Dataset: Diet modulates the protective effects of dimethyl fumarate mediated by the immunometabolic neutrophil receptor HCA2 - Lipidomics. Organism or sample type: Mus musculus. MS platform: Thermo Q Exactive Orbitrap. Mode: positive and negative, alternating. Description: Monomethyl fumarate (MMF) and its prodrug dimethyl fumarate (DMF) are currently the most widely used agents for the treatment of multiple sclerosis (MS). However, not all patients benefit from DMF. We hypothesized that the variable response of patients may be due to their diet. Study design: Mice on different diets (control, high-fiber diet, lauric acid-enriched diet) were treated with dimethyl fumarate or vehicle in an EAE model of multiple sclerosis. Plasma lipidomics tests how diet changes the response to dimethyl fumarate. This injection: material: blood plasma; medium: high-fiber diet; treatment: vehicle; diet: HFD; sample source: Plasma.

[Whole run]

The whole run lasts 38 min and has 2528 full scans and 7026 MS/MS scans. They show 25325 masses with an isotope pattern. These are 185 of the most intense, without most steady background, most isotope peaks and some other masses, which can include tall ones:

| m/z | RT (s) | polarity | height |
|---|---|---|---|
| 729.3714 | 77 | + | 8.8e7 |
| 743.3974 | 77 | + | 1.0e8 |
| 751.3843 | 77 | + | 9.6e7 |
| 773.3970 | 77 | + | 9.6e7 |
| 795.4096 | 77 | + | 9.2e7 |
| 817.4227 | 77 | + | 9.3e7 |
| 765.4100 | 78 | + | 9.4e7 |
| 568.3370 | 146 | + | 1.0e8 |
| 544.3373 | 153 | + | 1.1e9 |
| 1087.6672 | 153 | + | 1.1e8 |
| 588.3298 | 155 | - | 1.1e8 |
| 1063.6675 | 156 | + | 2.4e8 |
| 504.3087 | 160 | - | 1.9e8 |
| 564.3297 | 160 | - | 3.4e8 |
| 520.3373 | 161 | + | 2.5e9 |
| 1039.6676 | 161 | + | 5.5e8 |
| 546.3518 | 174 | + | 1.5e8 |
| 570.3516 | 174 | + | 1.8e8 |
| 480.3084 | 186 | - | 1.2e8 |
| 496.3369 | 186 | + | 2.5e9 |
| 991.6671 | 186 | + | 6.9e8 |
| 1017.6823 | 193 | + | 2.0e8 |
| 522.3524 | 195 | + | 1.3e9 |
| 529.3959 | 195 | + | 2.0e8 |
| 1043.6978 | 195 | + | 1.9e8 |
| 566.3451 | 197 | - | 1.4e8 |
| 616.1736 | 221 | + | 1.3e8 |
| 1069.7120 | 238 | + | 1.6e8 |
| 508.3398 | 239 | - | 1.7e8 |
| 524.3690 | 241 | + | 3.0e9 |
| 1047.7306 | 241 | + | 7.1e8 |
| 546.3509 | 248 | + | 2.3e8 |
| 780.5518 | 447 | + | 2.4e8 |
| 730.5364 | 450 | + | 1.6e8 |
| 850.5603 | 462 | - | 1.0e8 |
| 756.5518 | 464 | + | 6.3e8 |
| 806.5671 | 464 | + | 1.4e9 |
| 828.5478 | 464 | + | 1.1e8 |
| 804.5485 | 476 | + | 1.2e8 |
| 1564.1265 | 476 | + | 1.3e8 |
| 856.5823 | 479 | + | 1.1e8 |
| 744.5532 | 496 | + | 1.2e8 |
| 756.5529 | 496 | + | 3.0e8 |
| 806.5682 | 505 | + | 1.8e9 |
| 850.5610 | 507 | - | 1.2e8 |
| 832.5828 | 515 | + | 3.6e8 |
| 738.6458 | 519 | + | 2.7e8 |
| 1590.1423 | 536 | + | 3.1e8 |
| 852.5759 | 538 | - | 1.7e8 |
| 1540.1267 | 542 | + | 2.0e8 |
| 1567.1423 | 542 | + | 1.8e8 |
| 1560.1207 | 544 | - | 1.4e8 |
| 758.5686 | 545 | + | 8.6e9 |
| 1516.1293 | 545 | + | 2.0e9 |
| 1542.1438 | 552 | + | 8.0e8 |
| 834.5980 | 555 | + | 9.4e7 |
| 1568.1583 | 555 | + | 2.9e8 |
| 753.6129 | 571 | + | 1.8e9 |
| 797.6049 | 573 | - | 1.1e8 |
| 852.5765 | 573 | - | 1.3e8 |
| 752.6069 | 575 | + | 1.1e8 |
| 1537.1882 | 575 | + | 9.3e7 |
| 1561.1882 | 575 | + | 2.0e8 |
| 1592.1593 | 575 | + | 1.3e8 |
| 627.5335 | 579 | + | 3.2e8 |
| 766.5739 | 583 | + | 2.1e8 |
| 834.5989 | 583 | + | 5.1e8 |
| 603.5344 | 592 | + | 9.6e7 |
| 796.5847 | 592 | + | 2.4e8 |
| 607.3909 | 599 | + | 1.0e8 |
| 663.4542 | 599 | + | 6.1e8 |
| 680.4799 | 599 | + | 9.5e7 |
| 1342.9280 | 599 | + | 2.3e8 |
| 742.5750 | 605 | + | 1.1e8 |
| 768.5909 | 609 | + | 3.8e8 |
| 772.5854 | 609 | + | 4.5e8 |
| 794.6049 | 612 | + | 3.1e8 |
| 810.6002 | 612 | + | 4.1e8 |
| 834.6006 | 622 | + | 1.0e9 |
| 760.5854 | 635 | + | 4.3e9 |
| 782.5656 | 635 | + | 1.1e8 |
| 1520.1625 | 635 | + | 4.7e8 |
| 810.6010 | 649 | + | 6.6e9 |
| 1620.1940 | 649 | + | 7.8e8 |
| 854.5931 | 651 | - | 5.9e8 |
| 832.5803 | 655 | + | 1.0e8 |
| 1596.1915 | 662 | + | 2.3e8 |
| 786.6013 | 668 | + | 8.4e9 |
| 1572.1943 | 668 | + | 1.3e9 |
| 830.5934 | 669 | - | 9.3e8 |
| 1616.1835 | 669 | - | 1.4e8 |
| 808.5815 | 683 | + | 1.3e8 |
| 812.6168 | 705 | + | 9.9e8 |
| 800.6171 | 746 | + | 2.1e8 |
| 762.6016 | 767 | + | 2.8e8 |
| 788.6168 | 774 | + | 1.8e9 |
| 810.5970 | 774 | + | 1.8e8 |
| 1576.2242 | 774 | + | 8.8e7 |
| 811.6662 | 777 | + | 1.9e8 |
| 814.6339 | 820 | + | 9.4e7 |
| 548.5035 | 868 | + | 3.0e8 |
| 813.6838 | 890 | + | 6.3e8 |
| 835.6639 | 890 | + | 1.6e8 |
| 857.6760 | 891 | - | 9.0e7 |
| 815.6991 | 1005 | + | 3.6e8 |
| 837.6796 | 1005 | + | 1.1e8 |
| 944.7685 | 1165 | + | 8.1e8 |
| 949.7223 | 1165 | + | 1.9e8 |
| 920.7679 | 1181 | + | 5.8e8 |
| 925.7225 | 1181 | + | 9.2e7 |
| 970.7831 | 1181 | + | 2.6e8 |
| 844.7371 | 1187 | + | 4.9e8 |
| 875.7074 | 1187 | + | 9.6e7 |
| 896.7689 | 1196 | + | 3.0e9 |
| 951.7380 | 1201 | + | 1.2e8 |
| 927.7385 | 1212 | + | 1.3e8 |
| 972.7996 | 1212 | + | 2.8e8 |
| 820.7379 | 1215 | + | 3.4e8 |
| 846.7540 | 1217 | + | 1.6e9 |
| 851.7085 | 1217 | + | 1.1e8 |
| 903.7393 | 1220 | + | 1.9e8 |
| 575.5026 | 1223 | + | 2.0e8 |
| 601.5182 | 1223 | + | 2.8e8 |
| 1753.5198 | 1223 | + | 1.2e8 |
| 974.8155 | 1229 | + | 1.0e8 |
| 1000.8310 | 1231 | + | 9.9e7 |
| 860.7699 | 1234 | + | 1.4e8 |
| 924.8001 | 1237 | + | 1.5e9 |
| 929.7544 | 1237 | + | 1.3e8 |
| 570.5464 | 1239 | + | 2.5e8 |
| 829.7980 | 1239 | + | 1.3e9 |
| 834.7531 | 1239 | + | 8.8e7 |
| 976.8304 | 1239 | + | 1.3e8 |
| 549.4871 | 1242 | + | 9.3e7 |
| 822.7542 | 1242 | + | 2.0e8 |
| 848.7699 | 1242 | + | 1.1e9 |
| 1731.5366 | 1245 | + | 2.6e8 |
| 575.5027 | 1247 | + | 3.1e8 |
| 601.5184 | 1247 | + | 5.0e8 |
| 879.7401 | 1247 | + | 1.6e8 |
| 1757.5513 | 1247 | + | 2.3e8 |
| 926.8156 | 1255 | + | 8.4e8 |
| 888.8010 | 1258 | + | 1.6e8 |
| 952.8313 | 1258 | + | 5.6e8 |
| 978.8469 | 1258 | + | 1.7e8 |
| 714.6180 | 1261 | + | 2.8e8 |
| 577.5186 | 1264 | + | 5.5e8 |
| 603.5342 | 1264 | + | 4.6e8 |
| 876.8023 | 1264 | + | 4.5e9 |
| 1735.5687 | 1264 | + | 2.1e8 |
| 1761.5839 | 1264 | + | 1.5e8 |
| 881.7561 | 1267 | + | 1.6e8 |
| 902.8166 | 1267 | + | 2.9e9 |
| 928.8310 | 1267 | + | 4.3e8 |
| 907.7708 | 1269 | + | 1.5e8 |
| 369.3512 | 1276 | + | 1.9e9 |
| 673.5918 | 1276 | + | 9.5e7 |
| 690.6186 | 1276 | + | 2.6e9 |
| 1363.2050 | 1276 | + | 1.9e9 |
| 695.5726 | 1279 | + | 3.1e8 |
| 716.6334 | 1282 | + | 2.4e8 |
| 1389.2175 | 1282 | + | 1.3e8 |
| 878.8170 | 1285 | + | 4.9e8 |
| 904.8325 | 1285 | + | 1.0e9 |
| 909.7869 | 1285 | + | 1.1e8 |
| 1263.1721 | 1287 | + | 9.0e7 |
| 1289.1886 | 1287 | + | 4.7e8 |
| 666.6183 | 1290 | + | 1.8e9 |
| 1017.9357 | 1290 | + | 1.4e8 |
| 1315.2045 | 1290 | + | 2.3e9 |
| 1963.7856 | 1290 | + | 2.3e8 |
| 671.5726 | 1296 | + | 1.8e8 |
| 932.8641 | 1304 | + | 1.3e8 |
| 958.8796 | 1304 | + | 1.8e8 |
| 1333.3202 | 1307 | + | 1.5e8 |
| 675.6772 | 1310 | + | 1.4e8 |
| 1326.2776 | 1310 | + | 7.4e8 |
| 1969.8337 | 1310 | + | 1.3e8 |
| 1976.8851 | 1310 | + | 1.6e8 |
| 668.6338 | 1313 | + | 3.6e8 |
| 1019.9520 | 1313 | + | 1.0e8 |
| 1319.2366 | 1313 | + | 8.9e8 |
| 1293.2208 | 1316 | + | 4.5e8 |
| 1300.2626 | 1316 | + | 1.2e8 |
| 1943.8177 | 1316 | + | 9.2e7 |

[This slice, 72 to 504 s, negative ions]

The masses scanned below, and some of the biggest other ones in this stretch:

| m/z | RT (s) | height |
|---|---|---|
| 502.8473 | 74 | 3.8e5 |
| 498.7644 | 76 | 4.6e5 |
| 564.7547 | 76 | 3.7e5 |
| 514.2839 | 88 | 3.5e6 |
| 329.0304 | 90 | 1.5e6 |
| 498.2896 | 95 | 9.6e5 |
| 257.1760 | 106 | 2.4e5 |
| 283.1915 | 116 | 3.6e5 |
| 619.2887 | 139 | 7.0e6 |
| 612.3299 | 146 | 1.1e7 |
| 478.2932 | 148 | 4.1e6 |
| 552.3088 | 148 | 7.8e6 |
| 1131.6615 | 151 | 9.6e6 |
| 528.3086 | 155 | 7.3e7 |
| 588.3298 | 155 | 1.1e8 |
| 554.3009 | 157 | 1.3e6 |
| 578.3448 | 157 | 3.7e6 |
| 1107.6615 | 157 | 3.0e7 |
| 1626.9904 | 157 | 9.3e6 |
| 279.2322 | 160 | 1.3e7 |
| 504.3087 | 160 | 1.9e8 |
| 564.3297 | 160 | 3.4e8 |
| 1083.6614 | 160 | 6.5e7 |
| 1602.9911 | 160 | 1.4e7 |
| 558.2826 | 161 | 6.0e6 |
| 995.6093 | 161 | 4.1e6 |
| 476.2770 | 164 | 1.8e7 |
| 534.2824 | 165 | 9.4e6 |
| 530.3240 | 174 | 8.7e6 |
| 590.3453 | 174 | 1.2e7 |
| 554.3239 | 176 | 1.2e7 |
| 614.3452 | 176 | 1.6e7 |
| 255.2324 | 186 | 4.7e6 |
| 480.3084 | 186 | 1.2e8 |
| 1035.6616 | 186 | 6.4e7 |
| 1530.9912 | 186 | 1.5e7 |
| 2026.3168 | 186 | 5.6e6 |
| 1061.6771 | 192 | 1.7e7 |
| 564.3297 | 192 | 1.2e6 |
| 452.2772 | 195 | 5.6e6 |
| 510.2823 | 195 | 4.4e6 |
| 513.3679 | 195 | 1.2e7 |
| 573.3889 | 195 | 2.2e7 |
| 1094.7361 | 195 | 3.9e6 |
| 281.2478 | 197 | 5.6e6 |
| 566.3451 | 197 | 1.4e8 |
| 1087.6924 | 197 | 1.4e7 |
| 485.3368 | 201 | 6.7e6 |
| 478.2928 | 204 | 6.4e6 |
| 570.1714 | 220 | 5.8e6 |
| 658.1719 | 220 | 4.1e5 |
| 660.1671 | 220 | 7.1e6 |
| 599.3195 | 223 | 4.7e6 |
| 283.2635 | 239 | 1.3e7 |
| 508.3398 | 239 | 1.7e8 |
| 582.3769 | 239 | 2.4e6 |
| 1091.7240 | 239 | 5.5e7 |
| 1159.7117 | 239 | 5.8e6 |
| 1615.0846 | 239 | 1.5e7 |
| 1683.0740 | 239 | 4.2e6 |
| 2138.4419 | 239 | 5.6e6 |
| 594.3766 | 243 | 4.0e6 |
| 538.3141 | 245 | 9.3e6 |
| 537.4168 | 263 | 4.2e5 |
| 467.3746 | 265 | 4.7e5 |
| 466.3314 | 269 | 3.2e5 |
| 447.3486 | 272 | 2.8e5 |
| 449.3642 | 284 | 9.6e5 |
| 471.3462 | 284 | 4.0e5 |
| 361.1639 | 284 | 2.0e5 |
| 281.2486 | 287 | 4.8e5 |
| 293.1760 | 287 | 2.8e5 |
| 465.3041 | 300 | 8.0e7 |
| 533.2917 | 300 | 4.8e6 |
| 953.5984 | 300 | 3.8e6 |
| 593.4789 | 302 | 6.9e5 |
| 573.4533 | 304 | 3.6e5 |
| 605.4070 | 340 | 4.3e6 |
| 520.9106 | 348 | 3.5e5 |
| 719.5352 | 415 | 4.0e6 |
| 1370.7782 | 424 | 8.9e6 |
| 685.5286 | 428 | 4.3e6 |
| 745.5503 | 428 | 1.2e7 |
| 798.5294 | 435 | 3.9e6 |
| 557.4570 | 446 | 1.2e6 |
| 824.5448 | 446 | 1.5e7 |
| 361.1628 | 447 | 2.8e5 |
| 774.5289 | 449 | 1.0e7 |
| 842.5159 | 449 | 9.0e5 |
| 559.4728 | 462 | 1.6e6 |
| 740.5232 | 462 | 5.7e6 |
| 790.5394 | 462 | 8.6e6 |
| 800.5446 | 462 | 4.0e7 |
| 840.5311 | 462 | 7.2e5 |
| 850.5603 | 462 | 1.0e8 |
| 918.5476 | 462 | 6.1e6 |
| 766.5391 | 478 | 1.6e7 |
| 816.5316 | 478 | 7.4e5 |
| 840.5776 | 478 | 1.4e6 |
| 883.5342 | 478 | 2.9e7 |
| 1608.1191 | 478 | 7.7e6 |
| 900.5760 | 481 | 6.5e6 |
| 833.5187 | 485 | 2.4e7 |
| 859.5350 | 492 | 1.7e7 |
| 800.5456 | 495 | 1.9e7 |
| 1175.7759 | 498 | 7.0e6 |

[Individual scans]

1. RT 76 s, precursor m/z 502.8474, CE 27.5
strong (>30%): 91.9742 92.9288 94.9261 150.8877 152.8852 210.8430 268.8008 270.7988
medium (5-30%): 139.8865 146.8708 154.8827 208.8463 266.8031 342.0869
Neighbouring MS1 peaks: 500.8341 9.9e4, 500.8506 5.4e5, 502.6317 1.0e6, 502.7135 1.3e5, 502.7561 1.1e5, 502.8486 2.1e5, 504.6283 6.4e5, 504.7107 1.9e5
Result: Likely inorganic or metal-containing ion. The spectrum may be mixed.

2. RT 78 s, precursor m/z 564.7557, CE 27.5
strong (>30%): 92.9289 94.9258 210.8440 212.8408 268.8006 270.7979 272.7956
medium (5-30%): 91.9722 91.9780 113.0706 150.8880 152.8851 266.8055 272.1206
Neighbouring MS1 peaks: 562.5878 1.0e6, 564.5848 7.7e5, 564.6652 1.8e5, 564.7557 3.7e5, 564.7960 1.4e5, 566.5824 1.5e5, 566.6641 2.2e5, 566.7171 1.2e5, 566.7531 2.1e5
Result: Likely inorganic or metal-containing ion. The spectrum may be mixed.

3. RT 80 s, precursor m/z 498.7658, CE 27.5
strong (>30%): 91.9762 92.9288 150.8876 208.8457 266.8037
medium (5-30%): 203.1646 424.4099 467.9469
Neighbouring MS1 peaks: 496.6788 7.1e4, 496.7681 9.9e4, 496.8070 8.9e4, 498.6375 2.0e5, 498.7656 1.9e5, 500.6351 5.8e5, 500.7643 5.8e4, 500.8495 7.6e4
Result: Likely inorganic or metal-containing ion. The spectrum may be mixed.

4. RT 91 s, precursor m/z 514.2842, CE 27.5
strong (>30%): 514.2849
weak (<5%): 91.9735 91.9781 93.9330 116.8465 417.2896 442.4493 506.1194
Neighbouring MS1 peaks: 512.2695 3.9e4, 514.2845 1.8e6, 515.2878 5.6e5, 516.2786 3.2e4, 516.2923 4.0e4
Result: Tentatively Taurocholic acid, CC(CCC(=O)NCCS(=O)(=O)O)C1CCC2C3C(O)CC4CC(O)CCC4(C)C3CC(O)C12C or a related isomer (C26H45NO7S, [M-H]-).

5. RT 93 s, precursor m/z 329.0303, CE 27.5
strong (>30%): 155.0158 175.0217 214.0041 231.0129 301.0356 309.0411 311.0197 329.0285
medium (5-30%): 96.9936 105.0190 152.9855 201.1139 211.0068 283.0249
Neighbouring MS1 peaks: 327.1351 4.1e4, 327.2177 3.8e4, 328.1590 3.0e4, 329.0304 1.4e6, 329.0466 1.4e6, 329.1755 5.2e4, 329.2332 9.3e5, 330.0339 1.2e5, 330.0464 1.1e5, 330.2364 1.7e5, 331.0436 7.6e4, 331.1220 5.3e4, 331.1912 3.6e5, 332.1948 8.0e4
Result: Ion formula C16H9O8-; adduct and structure open. The spectrum may be mixed.

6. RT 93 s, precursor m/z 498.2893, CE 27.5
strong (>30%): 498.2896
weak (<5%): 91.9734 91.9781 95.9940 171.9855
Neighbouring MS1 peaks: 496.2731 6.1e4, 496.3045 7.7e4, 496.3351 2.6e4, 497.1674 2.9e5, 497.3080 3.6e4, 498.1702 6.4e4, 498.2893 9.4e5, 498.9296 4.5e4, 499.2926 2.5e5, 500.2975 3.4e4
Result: Tentatively Taurodeoxycholic acid, CC(CCC(=O)NCCS(=O)(=O)O)C1CCC2C3CCC4CC(O)CCC4(C)C3CC(O)C12C or a related isomer (C26H45NO6S, [M-H]-).
Candidates for C26H45NO6S [M-H]-, with the chance of each:
  Taurodeoxycholic acid, CC(CCC(=O)NCCS(=O)(=O)O)C1CCC2C3CCC4CC(O)CCC4(C)C3CC(O)C12C (0.27)
  not listed (0.73)

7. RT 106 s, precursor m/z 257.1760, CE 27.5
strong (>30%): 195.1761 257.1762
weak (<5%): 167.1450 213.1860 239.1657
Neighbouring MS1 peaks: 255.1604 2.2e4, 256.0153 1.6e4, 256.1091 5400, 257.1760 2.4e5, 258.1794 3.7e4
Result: Tentatively Tetradecanedioic acid, O=C(O)CCCCCCCCCCCCC(=O)O or a related isomer (C14H26O4, [M-H]-).
Fragment ions:
  167.1450 = C11H19O- (C3H6O3 lost)
  195.1761 = C13H23O- (CH2O3 lost)
  239.1657 = C14H23O3- (H2O lost)
  257.1762 = precursor

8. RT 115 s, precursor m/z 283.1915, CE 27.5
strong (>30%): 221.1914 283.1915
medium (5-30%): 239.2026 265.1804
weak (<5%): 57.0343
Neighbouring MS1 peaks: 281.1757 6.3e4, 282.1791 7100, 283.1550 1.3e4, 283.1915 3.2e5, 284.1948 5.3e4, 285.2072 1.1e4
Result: Likely formula C16H28O4 ([M-H]-, ion C16H27O4-).
Fragment ions:
  221.1914 = C15H25O- (CH2O3 lost)
  239.2026 = C15H27O2- (CO2 lost)
  265.1804 = C16H25O3- (H2O lost)
  283.1915 = precursor

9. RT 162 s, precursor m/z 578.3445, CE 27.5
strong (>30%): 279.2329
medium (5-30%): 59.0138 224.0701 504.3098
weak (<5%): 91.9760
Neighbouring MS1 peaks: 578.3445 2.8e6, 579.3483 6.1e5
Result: Likely the lipid LPC 18:2 (C26H50NO7P, [M+CH3COO]-).
Fragment ions:
  59.0138 = C2H3O2-
  224.0701 = C7H15NO5P-
  279.2329 = C18H31O2-
  504.3098 = C25H47NO7P- (C3H6O2 lost)

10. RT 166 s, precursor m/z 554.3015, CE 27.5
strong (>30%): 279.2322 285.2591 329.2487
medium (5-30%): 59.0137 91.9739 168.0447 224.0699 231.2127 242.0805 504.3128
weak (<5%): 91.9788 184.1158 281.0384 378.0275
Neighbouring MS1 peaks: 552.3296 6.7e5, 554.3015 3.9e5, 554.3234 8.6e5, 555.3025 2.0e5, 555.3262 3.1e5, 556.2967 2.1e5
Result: Appears at about the same time as scan 9, and together they fit one molecule, C26H50NO7P, as [M+CH3COO]- there and [M+Cl]- here. A weak lead: LPC 18:2, C26H50NO7P, [M+Cl]-. The spectrum may be mixed.
Fragment ions:
  59.0137 = C2H3O2-
  231.2127 = C17H27-
  279.2322 = C18H31O2-
  285.2591 = C21H33-

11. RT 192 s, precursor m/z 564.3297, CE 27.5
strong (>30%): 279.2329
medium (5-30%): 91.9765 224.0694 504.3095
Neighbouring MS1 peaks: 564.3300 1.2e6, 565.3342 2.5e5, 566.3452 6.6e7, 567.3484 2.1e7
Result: Fragments are those of a lysophosphatidylcholine. Mass fits LPC 18:2, C26H50NO7P, as [M+HCOO]-.
Fragment ions:
  224.0694 = C7H15NO5P-
  279.2329 = C18H31O2-
  504.3095 = C25H47NO7P- (C2H4O2 lost)

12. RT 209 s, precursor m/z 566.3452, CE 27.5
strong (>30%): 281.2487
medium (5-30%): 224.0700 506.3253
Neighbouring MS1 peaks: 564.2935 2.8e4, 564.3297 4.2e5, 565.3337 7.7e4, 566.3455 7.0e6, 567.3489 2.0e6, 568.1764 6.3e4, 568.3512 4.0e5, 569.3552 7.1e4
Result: [M+HCOO]- of LPC 18:1, C26H52NO7P (rule-based lipid annotation).
Fragment ions:
  224.0700 = C7H15NO5P-
  281.2487 = C18H33O2-
  506.3253 = C25H49NO7P- (C2H4O2 lost)

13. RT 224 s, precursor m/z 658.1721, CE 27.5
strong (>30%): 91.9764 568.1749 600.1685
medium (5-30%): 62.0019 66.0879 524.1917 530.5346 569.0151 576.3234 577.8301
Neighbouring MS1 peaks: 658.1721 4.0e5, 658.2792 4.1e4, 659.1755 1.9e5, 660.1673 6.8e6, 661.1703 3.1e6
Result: Ranked ion formulas (unconfirmed): C38H28NO10- 0.26.

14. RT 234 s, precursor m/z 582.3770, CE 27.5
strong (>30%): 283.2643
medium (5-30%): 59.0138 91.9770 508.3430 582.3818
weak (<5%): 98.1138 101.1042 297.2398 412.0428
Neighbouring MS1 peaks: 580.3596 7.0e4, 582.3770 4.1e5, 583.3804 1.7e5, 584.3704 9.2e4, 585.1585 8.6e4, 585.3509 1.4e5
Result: Likely the lipid LPC 18:0 (C26H54NO7P, [M+CH3COO]-).
Fragment ions:
  59.0138 = C2H3O2-
  283.2643 = C18H35O2-
  508.3430 = C25H51NO7P- (C3H6O2 lost)
  582.3818 = precursor

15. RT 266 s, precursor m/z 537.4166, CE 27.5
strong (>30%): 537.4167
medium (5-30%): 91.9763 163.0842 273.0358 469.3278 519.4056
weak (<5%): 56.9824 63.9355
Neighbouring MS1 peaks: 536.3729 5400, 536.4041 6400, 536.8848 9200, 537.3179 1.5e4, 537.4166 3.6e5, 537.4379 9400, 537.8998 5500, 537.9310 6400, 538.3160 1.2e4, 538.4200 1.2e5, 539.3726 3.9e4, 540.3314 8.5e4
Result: Best ion formula, uncertain: C32H57O6-.
Fragment ions:
  519.4056 = C32H55O5- (H2O lost)
  537.4167 = precursor

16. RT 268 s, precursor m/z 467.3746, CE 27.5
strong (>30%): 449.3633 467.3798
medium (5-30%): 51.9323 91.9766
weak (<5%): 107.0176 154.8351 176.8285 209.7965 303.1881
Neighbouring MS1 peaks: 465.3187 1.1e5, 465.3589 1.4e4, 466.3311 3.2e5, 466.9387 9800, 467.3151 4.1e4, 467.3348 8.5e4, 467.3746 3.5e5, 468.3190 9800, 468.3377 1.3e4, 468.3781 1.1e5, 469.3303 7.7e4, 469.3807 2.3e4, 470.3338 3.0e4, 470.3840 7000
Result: Ranked ion formulas (unconfirmed): C28H51O5- 0.81; C29H47N4O- 0.18. If right, neutral C28H52O5, [M-H]-. Mass differences fit H2O to 449.3633.

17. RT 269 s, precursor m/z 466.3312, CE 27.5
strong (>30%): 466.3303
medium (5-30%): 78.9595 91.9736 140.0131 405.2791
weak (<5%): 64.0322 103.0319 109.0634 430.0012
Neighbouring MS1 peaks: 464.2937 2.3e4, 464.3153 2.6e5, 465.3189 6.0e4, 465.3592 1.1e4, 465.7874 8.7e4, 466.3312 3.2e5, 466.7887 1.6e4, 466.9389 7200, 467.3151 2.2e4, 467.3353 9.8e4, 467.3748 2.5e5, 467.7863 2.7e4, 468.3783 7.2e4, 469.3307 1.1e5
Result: Best ion formula, uncertain: C23H49NO6P-. A better scan would help confirm this.
Fragment ions:
  78.9595 = O3P-
  140.0131 = C2H7NO4P-
  405.2791 = C21H42O5P- (C2H7NO lost)
  466.3303 = precursor

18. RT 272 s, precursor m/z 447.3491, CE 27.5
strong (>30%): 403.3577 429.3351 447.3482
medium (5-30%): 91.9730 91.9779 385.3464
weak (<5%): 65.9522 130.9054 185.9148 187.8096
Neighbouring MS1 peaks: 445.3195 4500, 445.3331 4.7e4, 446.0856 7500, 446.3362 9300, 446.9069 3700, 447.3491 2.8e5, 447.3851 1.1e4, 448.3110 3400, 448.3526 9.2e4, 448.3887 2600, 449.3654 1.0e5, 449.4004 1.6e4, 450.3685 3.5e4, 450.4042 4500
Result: Best ion formula, uncertain: C28H47O4-.

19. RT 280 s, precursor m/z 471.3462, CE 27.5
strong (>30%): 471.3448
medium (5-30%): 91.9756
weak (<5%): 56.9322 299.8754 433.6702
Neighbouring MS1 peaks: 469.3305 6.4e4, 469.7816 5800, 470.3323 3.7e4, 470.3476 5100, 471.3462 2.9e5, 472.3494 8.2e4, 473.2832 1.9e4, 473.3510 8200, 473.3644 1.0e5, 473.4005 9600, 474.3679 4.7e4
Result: Best ion formula, uncertain: C28H48NaO4-. Another ion of the same compound would help confirm this.

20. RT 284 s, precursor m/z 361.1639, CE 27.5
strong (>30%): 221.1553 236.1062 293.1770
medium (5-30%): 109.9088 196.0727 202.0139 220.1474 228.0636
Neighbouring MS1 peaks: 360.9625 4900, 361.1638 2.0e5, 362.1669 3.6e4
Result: Likely formula C17H26O4 ([M-H+HCOONa]-, ion C18H26NaO6-). Another ion of the same compound would help confirm this.
Fragment ions:
  221.1553 = C14H21O2-
  293.1770 = C17H25O4- (CHNaO2 lost)

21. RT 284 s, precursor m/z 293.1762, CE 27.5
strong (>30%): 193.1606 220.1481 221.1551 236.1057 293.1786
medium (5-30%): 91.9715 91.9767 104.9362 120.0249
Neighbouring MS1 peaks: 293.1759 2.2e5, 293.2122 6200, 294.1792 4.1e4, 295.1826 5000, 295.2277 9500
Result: Likely CC(C)(C)C1=CC(O)(CCC(=O)O)C=C(C(C)(C)C)C1=O or a close isomer (C17H26O4, [M-H]-).
Fragment ions:
  193.1606 = C13H21O-
  221.1551 = C14H21O2- (C3H4O2 lost)
  293.1786 = precursor
Candidates for C17H26O4 [M-H]-, with the chance of each:
  CC(C)(C)C1=CC(O)(CCC(=O)O)C=C(C(C)(C)C)C1=O (0.42)
  not listed (0.58)

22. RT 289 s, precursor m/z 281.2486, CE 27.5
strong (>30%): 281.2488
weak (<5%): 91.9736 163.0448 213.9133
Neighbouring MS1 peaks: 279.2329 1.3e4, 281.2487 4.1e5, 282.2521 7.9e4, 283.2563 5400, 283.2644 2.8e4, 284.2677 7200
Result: Ion formula C18H33O2-; adduct and structure open.

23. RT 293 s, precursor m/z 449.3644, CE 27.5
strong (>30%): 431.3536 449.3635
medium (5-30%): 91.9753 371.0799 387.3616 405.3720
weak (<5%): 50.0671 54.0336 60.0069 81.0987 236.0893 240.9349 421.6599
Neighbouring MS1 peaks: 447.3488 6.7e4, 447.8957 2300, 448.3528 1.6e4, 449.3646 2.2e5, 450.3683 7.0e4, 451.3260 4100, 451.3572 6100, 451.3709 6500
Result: A weak lead: FA 28:3;O2, C28H50O4, [M-H]-. A better scan would help confirm this.
Fragment ions:
  387.3616 = C27H47O- (CH2O3 lost)
  405.3720 = C27H49O2- (CO2 lost)
  431.3536 = C28H47O3- (H2O lost)
  449.3635 = precursor

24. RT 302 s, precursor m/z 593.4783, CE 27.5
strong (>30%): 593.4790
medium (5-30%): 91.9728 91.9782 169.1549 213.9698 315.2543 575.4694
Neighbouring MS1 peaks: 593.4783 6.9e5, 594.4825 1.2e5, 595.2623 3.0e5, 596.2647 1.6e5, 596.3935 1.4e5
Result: Best ion formula, uncertain: C36H65O6-.
Fragment ions:
  315.2543 = C18H35O4-
  575.4694 = C36H63O5- (H2O lost)
  593.4790 = precursor

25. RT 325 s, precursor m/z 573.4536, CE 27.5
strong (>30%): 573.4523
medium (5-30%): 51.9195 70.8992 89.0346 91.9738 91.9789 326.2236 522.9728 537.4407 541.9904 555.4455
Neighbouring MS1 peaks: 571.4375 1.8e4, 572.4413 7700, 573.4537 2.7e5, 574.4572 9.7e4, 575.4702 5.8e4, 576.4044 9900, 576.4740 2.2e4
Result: Best ion formula, uncertain: C36H61O5-.

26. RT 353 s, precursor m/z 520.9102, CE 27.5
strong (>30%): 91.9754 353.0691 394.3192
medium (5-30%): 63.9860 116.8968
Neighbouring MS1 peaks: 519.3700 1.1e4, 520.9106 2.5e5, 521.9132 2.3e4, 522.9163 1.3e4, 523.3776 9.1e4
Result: Likely inorganic or metal-containing ion.

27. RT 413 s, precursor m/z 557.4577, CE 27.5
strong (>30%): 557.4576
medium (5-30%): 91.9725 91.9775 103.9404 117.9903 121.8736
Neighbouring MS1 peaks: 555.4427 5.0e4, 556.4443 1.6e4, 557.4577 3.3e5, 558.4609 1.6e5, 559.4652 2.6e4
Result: Ion formula C36H61O4-; adduct and structure open. A better scan would help confirm this.

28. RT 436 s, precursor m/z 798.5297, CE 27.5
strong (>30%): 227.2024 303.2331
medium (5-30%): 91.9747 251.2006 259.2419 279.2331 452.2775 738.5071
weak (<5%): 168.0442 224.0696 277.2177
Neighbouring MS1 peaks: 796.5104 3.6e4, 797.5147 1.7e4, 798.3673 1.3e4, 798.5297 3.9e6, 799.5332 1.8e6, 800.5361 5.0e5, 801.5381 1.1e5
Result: Level 3: PC 14:0_20:4 | C42H76NO8P | [M+HCOO]-. Chain lengths come from the fragments; sn-positions and double-bond positions are open.
Fragment ions:
  168.0442 = C4H11NO4P-
  227.2024 = C14H27O2-
  251.2006 = C16H27O2-
  259.2419 = C19H31-
  279.2331 = C18H31O2-
  303.2331 = C20H31O2-
  452.2775 = C21H43NO7P-
  738.5071 = C41H73NO8P- (C2H4O2 lost)

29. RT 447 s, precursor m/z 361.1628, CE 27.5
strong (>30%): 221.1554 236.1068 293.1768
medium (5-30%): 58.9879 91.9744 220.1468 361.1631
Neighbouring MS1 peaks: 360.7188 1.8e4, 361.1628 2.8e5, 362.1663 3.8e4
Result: Likely formula C17H26O4 ([M-H+HCOONa]-, ion C18H26NaO6-). Another ion of the same compound would help confirm this.
Fragment ions:
  221.1554 = C14H21O2-
  293.1768 = C17H25O4- (CHNaO2 lost)
  361.1631 = precursor

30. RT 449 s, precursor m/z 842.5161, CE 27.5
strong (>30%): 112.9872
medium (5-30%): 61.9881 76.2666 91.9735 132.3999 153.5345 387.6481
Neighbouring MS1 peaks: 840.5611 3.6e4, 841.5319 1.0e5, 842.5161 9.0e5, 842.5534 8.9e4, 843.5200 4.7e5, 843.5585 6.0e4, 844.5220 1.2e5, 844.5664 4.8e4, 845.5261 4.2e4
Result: Ion formula C42H78NNaO12P-; adduct and structure open. Another ion of the same compound would help confirm this.

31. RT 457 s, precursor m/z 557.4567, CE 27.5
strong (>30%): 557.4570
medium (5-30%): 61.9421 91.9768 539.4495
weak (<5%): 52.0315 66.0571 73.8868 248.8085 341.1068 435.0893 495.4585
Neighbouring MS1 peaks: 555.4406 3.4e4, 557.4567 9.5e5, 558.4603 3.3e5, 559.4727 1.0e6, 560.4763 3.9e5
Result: Likely formula C36H62O4 ([M-H]-, ion C36H61O4-).

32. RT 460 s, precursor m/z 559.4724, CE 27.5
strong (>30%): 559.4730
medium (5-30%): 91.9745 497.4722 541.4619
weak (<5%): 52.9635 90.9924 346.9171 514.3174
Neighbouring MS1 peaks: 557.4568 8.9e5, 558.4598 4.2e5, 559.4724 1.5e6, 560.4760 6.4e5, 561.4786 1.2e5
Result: Tentatively CCCCCCC1C=CC(CCCCCCCC(=O)O)C(C=CCCCCCCCC(=O)O)C1CCCCCC or a related isomer (C36H64O4, [M-H]-). Likely class: Fatty Acyls.
Fragment ions:
  497.4722 = C35H61O- (CH2O3 lost)
  541.4619 = C36H61O3- (H2O lost)
  559.4730 = precursor
Candidates for C36H64O4 [M-H]-, with the chance of each:
  CCCCCCC1C=CC(CCCCCCCC(=O)O)C(C=CCCCCCCCC(=O)O)C1CCCCCC (0.06)
  CCCCCC1C=CC(CCCCCCCCC(=O)O)C(C=CCCCCCCCCC(=O)O)C1CCCCC (0.06)
  CCCCCC=CCC1C(CCCCCC)C=CC(CCCCCCCC(=O)O)C1CCCCCCCC(=O)O (0.06)
  CCCCCC=CC1C(CCCCC)C=CC(CCCCCCCCC(=O)O)C1CCCCCCCCC(=O)O (0.04)
  CCCCCCC=CC1C(CCCCCCCC(=O)O)C=CC(CCCCCC)C1CCCCCCCC(=O)O (0.04)
  not listed (0.74)

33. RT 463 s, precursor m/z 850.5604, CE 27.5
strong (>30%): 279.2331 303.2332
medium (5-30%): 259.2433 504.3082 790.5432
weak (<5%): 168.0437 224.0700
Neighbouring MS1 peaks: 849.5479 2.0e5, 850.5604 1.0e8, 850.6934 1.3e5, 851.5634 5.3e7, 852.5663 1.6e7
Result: phosphatidylcholine; PC 18:2_20:4; C46H80NO8P; [M+HCOO]-. Chain lengths come from the fragments; sn-positions and double-bond positions are open.
Fragment ions:
  259.2433 = C19H31-
  279.2331 = C18H31O2-
  303.2332 = C20H31O2-
  790.5432 = C45H77NO8P- (C2H4O2 lost)

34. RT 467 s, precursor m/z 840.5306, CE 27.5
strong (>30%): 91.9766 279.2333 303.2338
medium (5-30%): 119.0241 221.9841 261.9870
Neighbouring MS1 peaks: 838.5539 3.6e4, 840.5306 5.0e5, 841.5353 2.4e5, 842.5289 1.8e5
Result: Comes out with scan 33, and the two masses fit one molecule, C46H80NO8P, as [M+HCOO]- there and [M+Cl]- here. The ion is then C46H80ClNO8P-.
Fragment ions:
  279.2333 = C18H31O2-
  303.2338 = C20H31O2-

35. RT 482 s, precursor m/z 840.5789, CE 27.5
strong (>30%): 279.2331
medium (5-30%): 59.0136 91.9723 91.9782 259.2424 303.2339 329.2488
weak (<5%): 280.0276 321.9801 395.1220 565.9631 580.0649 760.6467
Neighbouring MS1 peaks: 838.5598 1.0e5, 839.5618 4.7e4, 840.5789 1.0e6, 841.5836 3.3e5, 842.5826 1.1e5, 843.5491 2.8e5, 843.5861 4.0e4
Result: Best ion formula, uncertain: C46H83NO10P-. A better scan would help confirm this.
Fragment ions:
  59.0136 = C2H3O2-
  259.2424 = C19H31-
  279.2331 = C18H31O2-
  303.2339 = C20H31O2-
  329.2488 = C22H33O2-

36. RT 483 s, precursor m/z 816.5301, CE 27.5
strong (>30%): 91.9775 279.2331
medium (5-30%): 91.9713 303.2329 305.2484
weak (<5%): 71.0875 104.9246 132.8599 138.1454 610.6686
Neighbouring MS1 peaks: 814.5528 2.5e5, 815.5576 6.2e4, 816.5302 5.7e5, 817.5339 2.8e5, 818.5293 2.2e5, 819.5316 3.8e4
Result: Likely formula C44H80NO8P ([M+Cl]-, ion C44H80ClNO8P-).
Fragment ions:
  279.2331 = C18H31O2-
  303.2329 = C20H31O2-
  305.2484 = C20H33O2-

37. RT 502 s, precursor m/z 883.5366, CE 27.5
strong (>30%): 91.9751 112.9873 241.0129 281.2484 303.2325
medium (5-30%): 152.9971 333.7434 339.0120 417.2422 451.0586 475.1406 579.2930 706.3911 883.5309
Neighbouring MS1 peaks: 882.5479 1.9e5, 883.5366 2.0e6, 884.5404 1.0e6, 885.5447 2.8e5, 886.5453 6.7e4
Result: The fragments point to phosphatidylinositol: PI 18:1_20:4, C47H81O13P, [M-H]-. Double-bond positions are not determined.
Fragment ions:
  112.9873 = C4HO4-
  152.9971 = C3H6O5P-
  241.0129 = C6H10O8P-
  281.2484 = C18H33O2-
  303.2325 = C20H31O2-
  339.0120 = C10H12O11P-
  579.2930 = C27H48O11P-
  883.5309 = precursor

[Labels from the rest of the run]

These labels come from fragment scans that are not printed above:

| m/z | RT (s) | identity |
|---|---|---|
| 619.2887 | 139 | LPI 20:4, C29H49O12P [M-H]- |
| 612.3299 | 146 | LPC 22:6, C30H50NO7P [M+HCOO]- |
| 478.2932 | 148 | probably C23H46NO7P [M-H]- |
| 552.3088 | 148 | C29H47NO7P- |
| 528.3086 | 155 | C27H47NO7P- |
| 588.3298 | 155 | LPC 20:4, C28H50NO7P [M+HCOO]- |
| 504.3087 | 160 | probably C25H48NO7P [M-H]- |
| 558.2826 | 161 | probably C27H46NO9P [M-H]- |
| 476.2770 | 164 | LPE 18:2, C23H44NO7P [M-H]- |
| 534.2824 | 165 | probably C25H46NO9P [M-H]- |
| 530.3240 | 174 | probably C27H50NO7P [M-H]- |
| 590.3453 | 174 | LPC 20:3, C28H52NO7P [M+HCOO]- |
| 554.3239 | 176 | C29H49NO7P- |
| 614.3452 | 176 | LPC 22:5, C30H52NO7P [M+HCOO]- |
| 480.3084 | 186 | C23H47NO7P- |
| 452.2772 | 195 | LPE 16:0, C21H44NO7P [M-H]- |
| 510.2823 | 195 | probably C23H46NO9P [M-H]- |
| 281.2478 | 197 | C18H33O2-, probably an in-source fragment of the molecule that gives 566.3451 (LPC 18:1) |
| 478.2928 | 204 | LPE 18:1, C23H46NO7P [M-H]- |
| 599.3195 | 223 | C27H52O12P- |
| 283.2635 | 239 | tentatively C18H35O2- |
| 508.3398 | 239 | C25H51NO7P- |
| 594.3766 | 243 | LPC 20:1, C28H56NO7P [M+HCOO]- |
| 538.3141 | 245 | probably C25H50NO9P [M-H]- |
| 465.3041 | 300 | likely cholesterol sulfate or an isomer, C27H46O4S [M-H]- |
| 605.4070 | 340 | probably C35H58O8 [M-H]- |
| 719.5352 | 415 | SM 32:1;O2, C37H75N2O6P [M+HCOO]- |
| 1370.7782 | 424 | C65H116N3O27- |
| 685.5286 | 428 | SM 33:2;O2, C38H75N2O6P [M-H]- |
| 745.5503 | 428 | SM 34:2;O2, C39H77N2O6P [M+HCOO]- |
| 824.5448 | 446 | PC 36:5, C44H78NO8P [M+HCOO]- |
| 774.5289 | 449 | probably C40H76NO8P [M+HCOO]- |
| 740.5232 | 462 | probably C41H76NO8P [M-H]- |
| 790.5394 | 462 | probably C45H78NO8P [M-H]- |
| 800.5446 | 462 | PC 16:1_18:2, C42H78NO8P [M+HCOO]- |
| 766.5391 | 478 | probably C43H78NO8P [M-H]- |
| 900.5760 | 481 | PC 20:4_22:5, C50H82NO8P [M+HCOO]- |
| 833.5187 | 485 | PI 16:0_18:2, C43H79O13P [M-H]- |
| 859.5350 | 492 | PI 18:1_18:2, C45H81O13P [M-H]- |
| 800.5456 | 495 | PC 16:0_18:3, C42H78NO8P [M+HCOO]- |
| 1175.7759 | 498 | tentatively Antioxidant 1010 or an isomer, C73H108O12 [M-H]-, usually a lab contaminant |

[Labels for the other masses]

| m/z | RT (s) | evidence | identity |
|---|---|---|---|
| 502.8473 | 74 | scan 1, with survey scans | probably an isotope peak of 500.8501 |
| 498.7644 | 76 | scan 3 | probably an inorganic or metal-containing ion |
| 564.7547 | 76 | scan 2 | probably an inorganic or metal-containing ion |
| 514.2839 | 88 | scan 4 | tentatively Taurocholic acid or an isomer, C26H45NO7S [M-H]- |
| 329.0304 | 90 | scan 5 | probably C16H9O8- (the spectrum may be mixed) |
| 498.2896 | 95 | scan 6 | tentatively Taurodeoxycholic acid or an isomer, C26H45NO6S [M-H]- |
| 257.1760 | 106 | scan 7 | tentatively Tetradecanedioic acid or an isomer, C14H26O4 [M-H]- |
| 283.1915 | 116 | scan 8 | probably C16H28O4 [M-H]- |
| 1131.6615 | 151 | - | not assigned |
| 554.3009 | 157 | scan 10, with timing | probably [M+Cl]- of the molecule that gives 578.3448 (likely LPC 18:2) |
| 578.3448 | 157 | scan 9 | likely LPC 18:2, C26H50NO7P [M+CH3COO]- |
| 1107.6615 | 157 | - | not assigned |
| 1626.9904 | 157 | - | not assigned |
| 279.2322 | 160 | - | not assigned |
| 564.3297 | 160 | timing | probably [M+HCOO]- of the molecule that gives 578.3448 (likely LPC 18:2) |
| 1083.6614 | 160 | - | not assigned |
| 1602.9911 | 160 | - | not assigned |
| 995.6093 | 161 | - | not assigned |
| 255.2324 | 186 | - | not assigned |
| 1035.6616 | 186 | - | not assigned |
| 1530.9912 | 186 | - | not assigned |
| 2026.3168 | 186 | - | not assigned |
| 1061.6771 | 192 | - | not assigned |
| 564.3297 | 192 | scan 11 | LPC 18:2, C26H50NO7P [M+HCOO]- |
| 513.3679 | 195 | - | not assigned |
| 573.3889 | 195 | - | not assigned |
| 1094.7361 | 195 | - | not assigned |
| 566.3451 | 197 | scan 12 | LPC 18:1, C26H52NO7P [M+HCOO]- |
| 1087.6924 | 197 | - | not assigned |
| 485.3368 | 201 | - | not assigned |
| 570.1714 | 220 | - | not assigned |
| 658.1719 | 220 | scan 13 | not assigned |
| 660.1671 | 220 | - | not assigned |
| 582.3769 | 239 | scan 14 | likely LPC 18:0, C26H54NO7P [M+CH3COO]- |
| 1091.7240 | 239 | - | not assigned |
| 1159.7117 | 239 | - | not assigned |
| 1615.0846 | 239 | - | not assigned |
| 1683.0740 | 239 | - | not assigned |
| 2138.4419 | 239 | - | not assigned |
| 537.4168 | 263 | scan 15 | tentatively C32H57O6- |
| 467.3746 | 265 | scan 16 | not assigned |
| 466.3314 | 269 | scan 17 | tentatively C23H49NO6P- |
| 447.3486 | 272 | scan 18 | tentatively C28H47O4- |
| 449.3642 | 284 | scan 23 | tentatively FA 28:3;O2, C28H50O4 [M-H]- |
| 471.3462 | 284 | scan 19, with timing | probably [M+Na-2H]- of the molecule that gives 449.3642 (tentatively FA 28:3;O2) |
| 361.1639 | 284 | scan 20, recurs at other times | probably C17H26O4 [M-H+HCOONa]- (perhaps background, or a peak's tail) |
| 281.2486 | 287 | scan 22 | probably C18H33O2- |
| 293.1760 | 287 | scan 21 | likely CC(C)(C)C1=CC(O)(CCC(=O)O)C=C(C(C)(C)C)C1=O or an isomer, C17H26O4 [M-H]-, usually a lab contaminant |
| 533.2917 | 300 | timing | probably [M-H+HCOONa]- of the molecule that gives 465.3041 (likely cholesterol sulfate or an isomer) |
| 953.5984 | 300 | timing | probably [2M+Na-2H]- of the molecule that gives 465.3041 (likely cholesterol sulfate or an isomer) |
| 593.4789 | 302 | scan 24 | tentatively C36H65O6- |
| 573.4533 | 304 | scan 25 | tentatively C36H61O5- |
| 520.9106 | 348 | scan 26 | probably an inorganic or metal-containing ion |
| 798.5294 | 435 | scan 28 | PC 14:0_20:4, C42H76NO8P [M+HCOO]- |
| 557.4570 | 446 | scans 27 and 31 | probably C36H62O4 [M-H]- |
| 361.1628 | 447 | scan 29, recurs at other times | probably C17H26O4 [M-H+HCOONa]- (perhaps background, or a peak's tail) |
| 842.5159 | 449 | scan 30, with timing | probably [M+HCOO+HCOONa]- of the molecule that gives 774.5289 (C40H76NO8P) |
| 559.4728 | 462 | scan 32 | tentatively CCCCCCC1C=CC(CCCCCCCC(=O)O)C(C=CCCCCCCCC(=O)O)C1CCCCCC or an isomer, C36H64O4 [M-H]- |
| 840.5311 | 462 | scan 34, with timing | probably [M+Cl]- of the molecule that gives 850.5603 (PC 18:2_20:4) |
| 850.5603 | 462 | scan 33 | PC 18:2_20:4, C46H80NO8P [M+HCOO]- |
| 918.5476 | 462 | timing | probably [M+HCOO+HCOONa]- of the molecule that gives 850.5603 (PC 18:2_20:4) |
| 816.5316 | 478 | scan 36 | probably C44H80NO8P [M+Cl]- |
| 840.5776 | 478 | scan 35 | tentatively C46H83NO10P- |
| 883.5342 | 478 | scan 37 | PI 18:1_20:4, C47H81O13P [M-H]- |
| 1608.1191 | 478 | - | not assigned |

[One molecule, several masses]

- At 157 s, 3 masses probably come from one molecule, likely LPC 18:2 (C26H50NO7P): 578.3448 [M+CH3COO]-, 564.3297 [M+HCOO]- and 554.3009 [M+Cl]-.
- At 197 s, 2 masses probably come from one molecule, LPC 18:1 (C26H52NO7P): 566.3451 [M+HCOO]- and 281.2478 fragment.
- At 284 s, 2 masses probably come from one molecule, tentatively FA 28:3;O2 (C28H50O4): 449.3642 [M-H]- and 471.3462 [M+Na-2H]-.
- At 300 s, 3 masses probably come from one molecule, likely cholesterol sulfate or an isomer (C27H46O4S): 465.3041 [M-H]-, 533.2917 [M-H+HCOONa]- and 953.5984 [2M+Na-2H]-.
- At 449 s, 2 masses probably come from one molecule, C40H76NO8P: 774.5289 [M+HCOO]- and 842.5159 [M+HCOO+HCOONa]-.
- At 462 s, 3 masses probably come from one molecule, PC 18:2_20:4 (C46H80NO8P): 850.5603 [M+HCOO]-, 840.5311 [M+Cl]- and 918.5476 [M+HCOO+HCOONa]-.